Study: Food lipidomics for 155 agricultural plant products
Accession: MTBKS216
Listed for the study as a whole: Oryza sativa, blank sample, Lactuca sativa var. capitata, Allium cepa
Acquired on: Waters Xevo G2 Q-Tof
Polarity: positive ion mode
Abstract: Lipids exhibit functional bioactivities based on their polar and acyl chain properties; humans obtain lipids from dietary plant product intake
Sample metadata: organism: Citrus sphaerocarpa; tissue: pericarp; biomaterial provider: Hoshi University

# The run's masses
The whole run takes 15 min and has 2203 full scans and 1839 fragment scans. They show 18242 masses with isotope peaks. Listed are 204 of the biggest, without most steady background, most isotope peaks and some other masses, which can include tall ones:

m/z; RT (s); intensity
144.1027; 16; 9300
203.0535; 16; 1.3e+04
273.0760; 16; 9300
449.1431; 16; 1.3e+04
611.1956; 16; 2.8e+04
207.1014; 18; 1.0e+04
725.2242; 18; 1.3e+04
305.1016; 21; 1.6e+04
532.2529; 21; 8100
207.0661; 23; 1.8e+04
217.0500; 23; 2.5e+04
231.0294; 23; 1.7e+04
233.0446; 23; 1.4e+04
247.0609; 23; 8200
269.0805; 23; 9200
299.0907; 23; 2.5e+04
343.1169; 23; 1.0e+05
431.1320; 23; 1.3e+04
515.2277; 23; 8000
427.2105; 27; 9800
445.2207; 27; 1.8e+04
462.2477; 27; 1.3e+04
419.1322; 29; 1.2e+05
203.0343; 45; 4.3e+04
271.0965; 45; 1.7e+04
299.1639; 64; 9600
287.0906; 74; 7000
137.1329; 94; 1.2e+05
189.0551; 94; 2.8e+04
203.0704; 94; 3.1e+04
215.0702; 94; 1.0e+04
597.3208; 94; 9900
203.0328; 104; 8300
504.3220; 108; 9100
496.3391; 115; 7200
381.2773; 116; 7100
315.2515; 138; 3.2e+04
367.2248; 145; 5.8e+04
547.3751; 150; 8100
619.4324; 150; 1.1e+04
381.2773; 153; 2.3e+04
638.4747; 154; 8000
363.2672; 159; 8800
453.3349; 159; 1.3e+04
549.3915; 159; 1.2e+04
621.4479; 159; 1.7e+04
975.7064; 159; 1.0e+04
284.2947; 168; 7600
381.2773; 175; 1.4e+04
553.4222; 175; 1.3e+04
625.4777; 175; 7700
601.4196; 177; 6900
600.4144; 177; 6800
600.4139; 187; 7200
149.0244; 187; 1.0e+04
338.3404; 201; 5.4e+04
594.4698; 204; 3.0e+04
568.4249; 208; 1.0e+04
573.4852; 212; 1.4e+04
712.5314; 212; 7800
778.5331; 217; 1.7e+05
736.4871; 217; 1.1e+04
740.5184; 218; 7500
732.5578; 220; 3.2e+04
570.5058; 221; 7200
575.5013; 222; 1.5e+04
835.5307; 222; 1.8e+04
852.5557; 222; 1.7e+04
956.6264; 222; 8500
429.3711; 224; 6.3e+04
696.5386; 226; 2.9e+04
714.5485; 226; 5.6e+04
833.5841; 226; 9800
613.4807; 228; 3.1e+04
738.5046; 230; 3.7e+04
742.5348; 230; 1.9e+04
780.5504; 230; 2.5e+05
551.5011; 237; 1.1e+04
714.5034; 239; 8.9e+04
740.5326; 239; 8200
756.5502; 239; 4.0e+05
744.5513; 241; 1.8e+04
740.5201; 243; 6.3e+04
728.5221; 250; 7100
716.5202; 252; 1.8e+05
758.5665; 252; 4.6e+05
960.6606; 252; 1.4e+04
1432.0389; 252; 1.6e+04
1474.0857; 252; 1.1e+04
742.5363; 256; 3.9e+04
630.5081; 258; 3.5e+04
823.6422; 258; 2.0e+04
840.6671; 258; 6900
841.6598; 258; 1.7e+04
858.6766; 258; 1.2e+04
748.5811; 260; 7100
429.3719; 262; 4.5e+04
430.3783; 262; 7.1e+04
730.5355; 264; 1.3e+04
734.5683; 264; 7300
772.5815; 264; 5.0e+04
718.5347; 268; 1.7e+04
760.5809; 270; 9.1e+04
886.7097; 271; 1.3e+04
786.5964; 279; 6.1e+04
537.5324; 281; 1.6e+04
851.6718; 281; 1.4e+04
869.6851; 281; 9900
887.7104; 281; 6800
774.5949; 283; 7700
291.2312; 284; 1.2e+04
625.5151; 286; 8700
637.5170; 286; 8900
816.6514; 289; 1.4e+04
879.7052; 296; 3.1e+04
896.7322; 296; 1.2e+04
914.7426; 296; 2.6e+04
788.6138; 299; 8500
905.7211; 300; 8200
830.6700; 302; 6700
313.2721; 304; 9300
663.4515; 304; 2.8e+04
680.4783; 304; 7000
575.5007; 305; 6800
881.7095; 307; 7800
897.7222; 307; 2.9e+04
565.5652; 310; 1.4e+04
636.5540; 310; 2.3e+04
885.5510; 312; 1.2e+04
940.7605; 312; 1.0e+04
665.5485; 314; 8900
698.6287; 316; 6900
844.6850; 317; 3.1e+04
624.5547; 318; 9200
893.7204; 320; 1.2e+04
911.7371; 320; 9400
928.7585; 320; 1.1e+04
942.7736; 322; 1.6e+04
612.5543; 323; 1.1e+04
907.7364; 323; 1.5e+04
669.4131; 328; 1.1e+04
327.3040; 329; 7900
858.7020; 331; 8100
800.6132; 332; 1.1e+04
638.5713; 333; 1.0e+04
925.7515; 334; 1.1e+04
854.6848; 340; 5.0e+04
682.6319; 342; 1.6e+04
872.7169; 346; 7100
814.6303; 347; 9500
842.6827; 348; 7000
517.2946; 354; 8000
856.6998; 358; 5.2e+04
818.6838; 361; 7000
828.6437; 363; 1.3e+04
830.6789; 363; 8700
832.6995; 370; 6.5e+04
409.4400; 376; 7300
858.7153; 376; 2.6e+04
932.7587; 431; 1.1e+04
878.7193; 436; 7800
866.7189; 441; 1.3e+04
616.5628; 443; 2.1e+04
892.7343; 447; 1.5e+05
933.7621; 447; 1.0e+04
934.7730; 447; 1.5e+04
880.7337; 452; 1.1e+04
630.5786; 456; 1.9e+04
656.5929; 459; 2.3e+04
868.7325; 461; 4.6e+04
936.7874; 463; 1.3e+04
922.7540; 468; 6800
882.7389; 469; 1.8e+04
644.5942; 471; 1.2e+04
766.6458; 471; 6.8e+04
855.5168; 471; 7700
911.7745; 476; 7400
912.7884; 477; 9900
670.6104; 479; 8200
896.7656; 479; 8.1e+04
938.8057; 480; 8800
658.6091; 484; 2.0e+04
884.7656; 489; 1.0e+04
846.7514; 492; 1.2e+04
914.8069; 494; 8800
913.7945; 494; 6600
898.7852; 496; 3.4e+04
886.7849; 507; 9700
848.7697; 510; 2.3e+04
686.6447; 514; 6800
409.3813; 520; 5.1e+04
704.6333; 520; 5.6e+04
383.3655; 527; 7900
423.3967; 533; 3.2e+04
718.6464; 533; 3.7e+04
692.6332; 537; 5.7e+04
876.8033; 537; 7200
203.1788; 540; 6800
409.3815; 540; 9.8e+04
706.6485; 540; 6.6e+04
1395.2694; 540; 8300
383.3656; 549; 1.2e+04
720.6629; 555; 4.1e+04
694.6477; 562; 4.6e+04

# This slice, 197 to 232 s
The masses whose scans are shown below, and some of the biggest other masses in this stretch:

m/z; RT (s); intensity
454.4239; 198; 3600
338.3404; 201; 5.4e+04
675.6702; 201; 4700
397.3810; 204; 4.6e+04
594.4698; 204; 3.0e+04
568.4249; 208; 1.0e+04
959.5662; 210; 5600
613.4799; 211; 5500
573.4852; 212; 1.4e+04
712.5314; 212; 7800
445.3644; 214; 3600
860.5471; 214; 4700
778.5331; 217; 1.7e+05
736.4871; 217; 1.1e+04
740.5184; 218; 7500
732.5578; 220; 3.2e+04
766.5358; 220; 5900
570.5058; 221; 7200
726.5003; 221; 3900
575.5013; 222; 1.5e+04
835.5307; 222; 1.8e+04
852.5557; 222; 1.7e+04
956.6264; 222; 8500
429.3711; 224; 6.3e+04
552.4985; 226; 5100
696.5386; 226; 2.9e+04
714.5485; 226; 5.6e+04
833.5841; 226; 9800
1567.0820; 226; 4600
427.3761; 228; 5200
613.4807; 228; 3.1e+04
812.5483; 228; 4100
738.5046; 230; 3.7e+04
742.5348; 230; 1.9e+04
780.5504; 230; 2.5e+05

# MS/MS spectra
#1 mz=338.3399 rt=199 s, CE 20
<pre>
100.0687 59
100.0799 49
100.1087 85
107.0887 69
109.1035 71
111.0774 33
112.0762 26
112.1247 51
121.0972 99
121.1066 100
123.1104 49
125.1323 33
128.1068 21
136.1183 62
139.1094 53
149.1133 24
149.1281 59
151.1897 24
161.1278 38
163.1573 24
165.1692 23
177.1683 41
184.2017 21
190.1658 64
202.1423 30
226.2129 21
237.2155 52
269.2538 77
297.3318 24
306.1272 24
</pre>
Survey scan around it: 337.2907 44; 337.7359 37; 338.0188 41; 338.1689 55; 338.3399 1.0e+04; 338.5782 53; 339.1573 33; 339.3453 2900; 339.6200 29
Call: Composition C22H44NO+; not identified further. A better scan would help confirm this. Some main peaks are unassigned, so the spectrum may be mixed.

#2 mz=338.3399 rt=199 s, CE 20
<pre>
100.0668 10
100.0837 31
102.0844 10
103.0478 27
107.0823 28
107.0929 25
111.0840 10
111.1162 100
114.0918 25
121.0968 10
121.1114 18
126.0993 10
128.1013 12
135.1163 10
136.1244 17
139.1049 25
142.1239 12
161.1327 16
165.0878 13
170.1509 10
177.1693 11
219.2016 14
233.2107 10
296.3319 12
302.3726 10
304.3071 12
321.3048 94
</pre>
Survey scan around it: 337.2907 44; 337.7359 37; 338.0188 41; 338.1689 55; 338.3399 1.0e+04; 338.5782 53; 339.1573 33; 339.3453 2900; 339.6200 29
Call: Best ion formula, uncertain: C22H44NO+. Some main peaks are unassigned, so the spectrum may be mixed.

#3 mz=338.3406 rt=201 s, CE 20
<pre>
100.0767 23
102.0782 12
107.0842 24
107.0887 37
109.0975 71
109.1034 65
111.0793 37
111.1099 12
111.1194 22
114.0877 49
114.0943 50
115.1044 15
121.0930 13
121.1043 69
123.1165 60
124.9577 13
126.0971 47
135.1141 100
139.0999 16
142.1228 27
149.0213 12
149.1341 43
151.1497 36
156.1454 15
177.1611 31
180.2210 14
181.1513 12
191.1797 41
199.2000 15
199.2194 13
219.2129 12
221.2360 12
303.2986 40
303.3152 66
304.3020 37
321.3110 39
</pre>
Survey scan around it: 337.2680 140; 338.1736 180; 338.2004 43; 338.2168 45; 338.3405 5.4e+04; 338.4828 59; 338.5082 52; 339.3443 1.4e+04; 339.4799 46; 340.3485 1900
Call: Composition C22H44NO+; not identified further. Some main peaks are unassigned, so the spectrum may be mixed.

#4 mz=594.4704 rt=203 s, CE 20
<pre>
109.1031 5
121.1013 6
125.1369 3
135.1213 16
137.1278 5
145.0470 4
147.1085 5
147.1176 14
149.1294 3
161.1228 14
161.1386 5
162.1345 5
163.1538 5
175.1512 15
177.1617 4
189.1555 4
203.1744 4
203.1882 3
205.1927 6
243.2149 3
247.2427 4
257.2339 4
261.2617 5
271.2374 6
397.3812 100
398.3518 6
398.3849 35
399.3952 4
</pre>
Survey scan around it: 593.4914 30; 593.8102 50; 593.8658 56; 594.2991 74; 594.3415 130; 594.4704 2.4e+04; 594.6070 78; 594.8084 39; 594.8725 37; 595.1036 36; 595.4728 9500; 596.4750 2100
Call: [M+NH4]+ of C35H60O6; probably Daucosterol, CCC(CCC(C)C1CCC2C3CC=C4CC(OC5OC(CO)C(O)C(O)C5O)CCC4(C)C3CCC12C)C(C)C or a near isomer. (p = 0.83). Class: Steroids and steroid derivatives. A better scan would help confirm this.
Peaks: 397.3812 C29H49+; 147.1176 C11H15+; 121.1013 C9H13+
Chance of each structure for C35H60O6 [M+NH4]+: Daucosterol, CCC(CCC(C)C1CCC2C3CC=C4CC(OC5OC(CO)C(O)C(O)C5O)CCC4(C)C3CCC12C)C(C)C: 23%; CCC(CCC(C)C1CCC2C3CC=C4CC(OC5OC(O)C(O)C(O)C5CO)CCC4(C)C3CCC12C)C(C)C: 5%; something else: 72%

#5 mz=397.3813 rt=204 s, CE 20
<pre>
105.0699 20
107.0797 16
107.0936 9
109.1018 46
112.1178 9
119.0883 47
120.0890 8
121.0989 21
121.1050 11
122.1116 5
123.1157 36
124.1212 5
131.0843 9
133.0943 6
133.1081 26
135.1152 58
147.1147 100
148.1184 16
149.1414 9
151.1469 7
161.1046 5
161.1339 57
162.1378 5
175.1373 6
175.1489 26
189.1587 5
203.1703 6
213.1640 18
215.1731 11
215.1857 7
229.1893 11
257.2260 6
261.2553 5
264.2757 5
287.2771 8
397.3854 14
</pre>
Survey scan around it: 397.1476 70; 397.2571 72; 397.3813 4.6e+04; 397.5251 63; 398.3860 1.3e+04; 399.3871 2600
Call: Comes out with scan 4, which has this ion among its fragments, so it may be a piece broken off in the ion source. Going by this scan only: Best ion formula, uncertain: C29H49+. May be an in-source fragment. Some main peaks are unassigned, so the spectrum may be mixed.

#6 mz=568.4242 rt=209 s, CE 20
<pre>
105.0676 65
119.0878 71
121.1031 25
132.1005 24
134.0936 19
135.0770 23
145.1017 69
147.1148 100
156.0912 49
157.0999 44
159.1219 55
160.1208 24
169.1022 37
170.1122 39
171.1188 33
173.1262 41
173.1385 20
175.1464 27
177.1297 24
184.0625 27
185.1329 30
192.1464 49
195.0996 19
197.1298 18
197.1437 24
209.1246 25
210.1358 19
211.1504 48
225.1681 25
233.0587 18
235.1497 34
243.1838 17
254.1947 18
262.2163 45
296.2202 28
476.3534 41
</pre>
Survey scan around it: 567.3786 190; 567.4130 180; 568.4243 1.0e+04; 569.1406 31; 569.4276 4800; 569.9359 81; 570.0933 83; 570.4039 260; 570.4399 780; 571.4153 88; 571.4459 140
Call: By mass alone: 173.1385 C7H17N4O+, 169.1022 C13H13+, 145.1017 C11H13+. No confident formula. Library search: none.

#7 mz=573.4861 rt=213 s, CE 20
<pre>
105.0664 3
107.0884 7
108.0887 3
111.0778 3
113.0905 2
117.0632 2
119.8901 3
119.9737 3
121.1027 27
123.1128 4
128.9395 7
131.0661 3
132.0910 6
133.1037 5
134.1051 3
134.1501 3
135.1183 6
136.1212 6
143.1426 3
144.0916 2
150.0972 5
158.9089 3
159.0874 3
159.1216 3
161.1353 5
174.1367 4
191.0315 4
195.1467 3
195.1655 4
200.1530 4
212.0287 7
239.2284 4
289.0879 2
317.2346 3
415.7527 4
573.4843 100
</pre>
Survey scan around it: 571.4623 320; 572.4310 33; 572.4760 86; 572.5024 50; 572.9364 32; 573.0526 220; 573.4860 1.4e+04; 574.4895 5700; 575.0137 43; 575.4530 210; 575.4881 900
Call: Best ion formula, uncertain: C37H65O4+.

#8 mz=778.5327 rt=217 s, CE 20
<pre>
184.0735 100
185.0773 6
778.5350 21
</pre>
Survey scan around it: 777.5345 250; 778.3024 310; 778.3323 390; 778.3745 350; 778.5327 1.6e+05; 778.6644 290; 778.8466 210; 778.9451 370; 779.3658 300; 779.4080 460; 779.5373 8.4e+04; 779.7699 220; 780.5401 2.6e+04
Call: C44H77NO8P+; most likely C44H76NO8P as [M+H]+. No structure assigned. (p = 0.96).
Peaks: 778.5350 C44H77NO8P+ (precursor); 184.0735 C5H15NO4P+

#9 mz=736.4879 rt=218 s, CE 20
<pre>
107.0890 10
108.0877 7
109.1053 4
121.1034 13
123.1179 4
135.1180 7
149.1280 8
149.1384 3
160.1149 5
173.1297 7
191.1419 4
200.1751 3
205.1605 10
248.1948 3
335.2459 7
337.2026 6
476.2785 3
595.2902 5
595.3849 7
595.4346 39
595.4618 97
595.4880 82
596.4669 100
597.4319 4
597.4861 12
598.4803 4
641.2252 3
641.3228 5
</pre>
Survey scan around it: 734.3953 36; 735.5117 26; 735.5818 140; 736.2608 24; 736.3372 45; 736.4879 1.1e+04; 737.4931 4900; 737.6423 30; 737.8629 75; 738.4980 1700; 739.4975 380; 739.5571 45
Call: C41H71NO8P+; most likely C41H70NO8P as [M+H]+. No structure assigned. (p = 0.92). Class: Glycerophospholipids. A better scan would help confirm this.
Peaks: 597.4861 C39H65O4+; 337.2026 C19H29O5+; 123.1179 C9H15+

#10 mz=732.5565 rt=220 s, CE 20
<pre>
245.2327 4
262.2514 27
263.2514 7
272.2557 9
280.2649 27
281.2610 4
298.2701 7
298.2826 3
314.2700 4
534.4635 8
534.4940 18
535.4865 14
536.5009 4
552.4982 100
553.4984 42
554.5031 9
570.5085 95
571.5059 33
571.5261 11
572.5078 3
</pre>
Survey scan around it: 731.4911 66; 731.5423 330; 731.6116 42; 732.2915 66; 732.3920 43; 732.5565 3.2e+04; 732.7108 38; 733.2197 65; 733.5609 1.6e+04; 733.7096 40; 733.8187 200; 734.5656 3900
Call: C40H78NO10+; most likely C40H77NO10 as [M+H]+. No structure assigned. (p = 0.96).
Peaks: 571.5261 C35H71O5+; 571.5059 C38H67O3+; 570.5085 C34H68NO5+; 553.4984 C38H65O2+; 552.4982 C34H66NO4+; 535.4865 C38H63O+; 280.2649 C18H34NO+; 262.2514 C18H32N+

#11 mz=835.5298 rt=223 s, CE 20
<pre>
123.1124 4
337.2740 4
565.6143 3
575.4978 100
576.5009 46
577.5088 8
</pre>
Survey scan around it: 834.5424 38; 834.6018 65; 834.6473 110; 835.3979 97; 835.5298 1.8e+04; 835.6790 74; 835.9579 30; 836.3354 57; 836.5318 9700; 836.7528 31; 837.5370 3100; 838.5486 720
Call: A weak lead: PI 34:2, C43H79O13P, [M+H]+. (p = 0.63)

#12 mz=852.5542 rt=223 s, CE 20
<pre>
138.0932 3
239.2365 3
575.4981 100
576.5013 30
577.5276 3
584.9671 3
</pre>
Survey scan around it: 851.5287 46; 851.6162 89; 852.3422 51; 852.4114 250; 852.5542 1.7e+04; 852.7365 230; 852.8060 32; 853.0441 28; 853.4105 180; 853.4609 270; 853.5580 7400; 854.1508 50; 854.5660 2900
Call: Elutes with scan 11, and together they fit one molecule, C43H79O13P, as [M+H]+ there and [M+NH4]+ here. That would make the ion C43H83NO13P+.

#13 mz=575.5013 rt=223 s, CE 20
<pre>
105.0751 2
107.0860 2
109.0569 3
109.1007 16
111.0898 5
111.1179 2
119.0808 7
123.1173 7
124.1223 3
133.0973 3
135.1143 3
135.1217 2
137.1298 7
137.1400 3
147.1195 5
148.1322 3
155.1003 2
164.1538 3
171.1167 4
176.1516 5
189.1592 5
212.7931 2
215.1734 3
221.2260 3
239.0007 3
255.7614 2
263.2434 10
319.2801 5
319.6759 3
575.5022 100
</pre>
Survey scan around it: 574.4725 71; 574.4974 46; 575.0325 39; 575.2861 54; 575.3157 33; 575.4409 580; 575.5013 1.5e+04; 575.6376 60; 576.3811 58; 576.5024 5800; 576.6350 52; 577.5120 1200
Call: Appears at about the same time as scan 11, whose fragments include this mass, so it may be a piece formed before the scan. From this scan alone: Best ion formula, uncertain: C37H67O4+. A better scan would help confirm this.

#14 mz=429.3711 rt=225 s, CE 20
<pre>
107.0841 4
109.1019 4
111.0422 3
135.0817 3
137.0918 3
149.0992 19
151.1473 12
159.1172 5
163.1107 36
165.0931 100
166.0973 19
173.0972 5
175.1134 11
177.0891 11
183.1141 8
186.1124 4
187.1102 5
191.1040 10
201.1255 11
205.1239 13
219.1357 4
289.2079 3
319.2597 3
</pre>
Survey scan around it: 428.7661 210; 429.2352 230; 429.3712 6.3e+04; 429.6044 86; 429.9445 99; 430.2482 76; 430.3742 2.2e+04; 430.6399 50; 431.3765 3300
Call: Composition C29H49O2+; not identified further. A better scan would help confirm this. Some main peaks are unassigned, so the spectrum may be mixed.

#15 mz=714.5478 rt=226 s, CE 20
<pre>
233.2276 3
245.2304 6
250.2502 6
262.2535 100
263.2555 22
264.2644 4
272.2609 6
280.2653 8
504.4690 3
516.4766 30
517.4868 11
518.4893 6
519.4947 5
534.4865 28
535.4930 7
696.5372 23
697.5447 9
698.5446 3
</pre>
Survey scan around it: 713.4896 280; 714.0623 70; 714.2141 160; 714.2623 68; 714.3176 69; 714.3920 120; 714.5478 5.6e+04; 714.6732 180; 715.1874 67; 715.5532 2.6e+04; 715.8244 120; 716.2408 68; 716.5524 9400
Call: A weak lead: HexCer 34:2;O3, C40H75NO9, [M+H]+. (p = 0.53).
Peaks: 696.5372 C40H74NO8+ loss of H2O; 534.4865 C34H64NO3+; 519.4947 C38H63+; 517.4868 C34H63NO2+•; 516.4766 C34H62NO2+; 280.2653 C18H34NO+; 262.2535 C18H32N+

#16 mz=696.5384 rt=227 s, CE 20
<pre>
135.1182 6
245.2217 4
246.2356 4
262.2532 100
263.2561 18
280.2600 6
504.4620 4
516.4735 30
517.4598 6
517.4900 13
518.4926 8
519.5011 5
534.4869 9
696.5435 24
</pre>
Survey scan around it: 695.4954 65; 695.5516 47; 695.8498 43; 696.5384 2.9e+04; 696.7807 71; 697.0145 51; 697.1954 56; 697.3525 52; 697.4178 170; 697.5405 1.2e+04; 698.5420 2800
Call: Comes out with scan 15, and together they fit one molecule, C40H75NO9, as [M+H]+ there and [M+H-H2O]+ here. The ion is then C40H74NO8+.
Peaks: 696.5435 C40H74NO8+ (precursor); 534.4869 C34H64NO3+; 518.4926 C34H64NO2+; 517.4598 C34H61O3+; 262.2532 C18H32N+

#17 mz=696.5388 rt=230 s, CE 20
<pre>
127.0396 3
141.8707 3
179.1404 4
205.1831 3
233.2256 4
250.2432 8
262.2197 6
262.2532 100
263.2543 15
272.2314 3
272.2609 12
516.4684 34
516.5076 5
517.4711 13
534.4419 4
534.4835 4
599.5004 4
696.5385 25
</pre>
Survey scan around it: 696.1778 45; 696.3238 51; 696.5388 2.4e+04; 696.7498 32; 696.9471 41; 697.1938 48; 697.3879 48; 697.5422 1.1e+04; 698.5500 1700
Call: Appears at about the same time as scan 15, and together they fit one molecule, C40H75NO9, as [M+H]+ there and [M+H-H2O]+ here. So this ion is probably C40H74NO8+.
Peaks: 696.5385 C40H74NO8+ (precursor); 516.4684 C38H60+•; 262.2532 C18H32N+

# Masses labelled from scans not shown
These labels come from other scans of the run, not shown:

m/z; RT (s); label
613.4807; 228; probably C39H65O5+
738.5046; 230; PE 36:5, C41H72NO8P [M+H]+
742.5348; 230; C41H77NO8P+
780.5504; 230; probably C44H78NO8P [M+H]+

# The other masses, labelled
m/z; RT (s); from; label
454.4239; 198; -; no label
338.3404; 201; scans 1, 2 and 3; probably C22H44NO+ (the spectrum may be mixed)
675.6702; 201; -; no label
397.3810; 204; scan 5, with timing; C29H49+, probably an in-source fragment of the molecule that gives 594.4698 (likely Daucosterol or an isomer)
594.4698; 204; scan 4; likely Daucosterol or an isomer, C35H60O6 [M+NH4]+
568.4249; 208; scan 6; no label
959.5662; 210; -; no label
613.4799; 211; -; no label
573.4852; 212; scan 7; tentatively C37H65O4+
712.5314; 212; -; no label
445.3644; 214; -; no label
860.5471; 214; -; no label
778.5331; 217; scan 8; probably C44H76NO8P [M+H]+
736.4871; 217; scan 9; probably C41H70NO8P [M+H]+
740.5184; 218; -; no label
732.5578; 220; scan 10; probably C40H77NO10 [M+H]+
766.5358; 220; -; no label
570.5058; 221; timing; probably an in-source fragment of the molecule that gives 732.5578 (C40H77NO10)
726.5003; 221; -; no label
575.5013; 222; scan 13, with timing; C37H67O4+, probably an in-source fragment of the molecule that gives 835.5307 (tentatively PI 34:2)
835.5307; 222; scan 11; tentatively PI 34:2, C43H79O13P [M+H]+
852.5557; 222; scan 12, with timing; probably [M+NH4]+ of the molecule that gives 835.5307 (tentatively PI 34:2)
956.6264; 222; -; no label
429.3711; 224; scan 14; probably C29H49O2+ (the spectrum may be mixed)
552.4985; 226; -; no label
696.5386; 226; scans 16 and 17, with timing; probably [M+H-H2O]+ of the molecule that gives 714.5485 (tentatively HexCer 34:2;O3)
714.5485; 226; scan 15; tentatively HexCer 34:2;O3, C40H75NO9 [M+H]+
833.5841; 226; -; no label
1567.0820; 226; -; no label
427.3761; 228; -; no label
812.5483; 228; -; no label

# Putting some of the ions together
- At 204 s, 2 masses probably come from one molecule, likely Daucosterol or an isomer (C35H60O6): 594.4698 [M+NH4]+ and 397.3810 fragment.
- At 220 s, 2 masses probably come from one molecule, C40H77NO10: 732.5578 [M+H]+ and 570.5058 fragment.
- At 222 s, 3 masses probably come from one molecule, tentatively PI 34:2 (C43H79O13P): 835.5307 [M+H]+, 852.5557 [M+NH4]+ and 575.5013 fragment.
- At 226 s, 2 masses probably come from one molecule, tentatively HexCer 34:2;O3 (C40H75NO9): 714.5485 [M+H]+ and 696.5386 [M+H-H2O]+.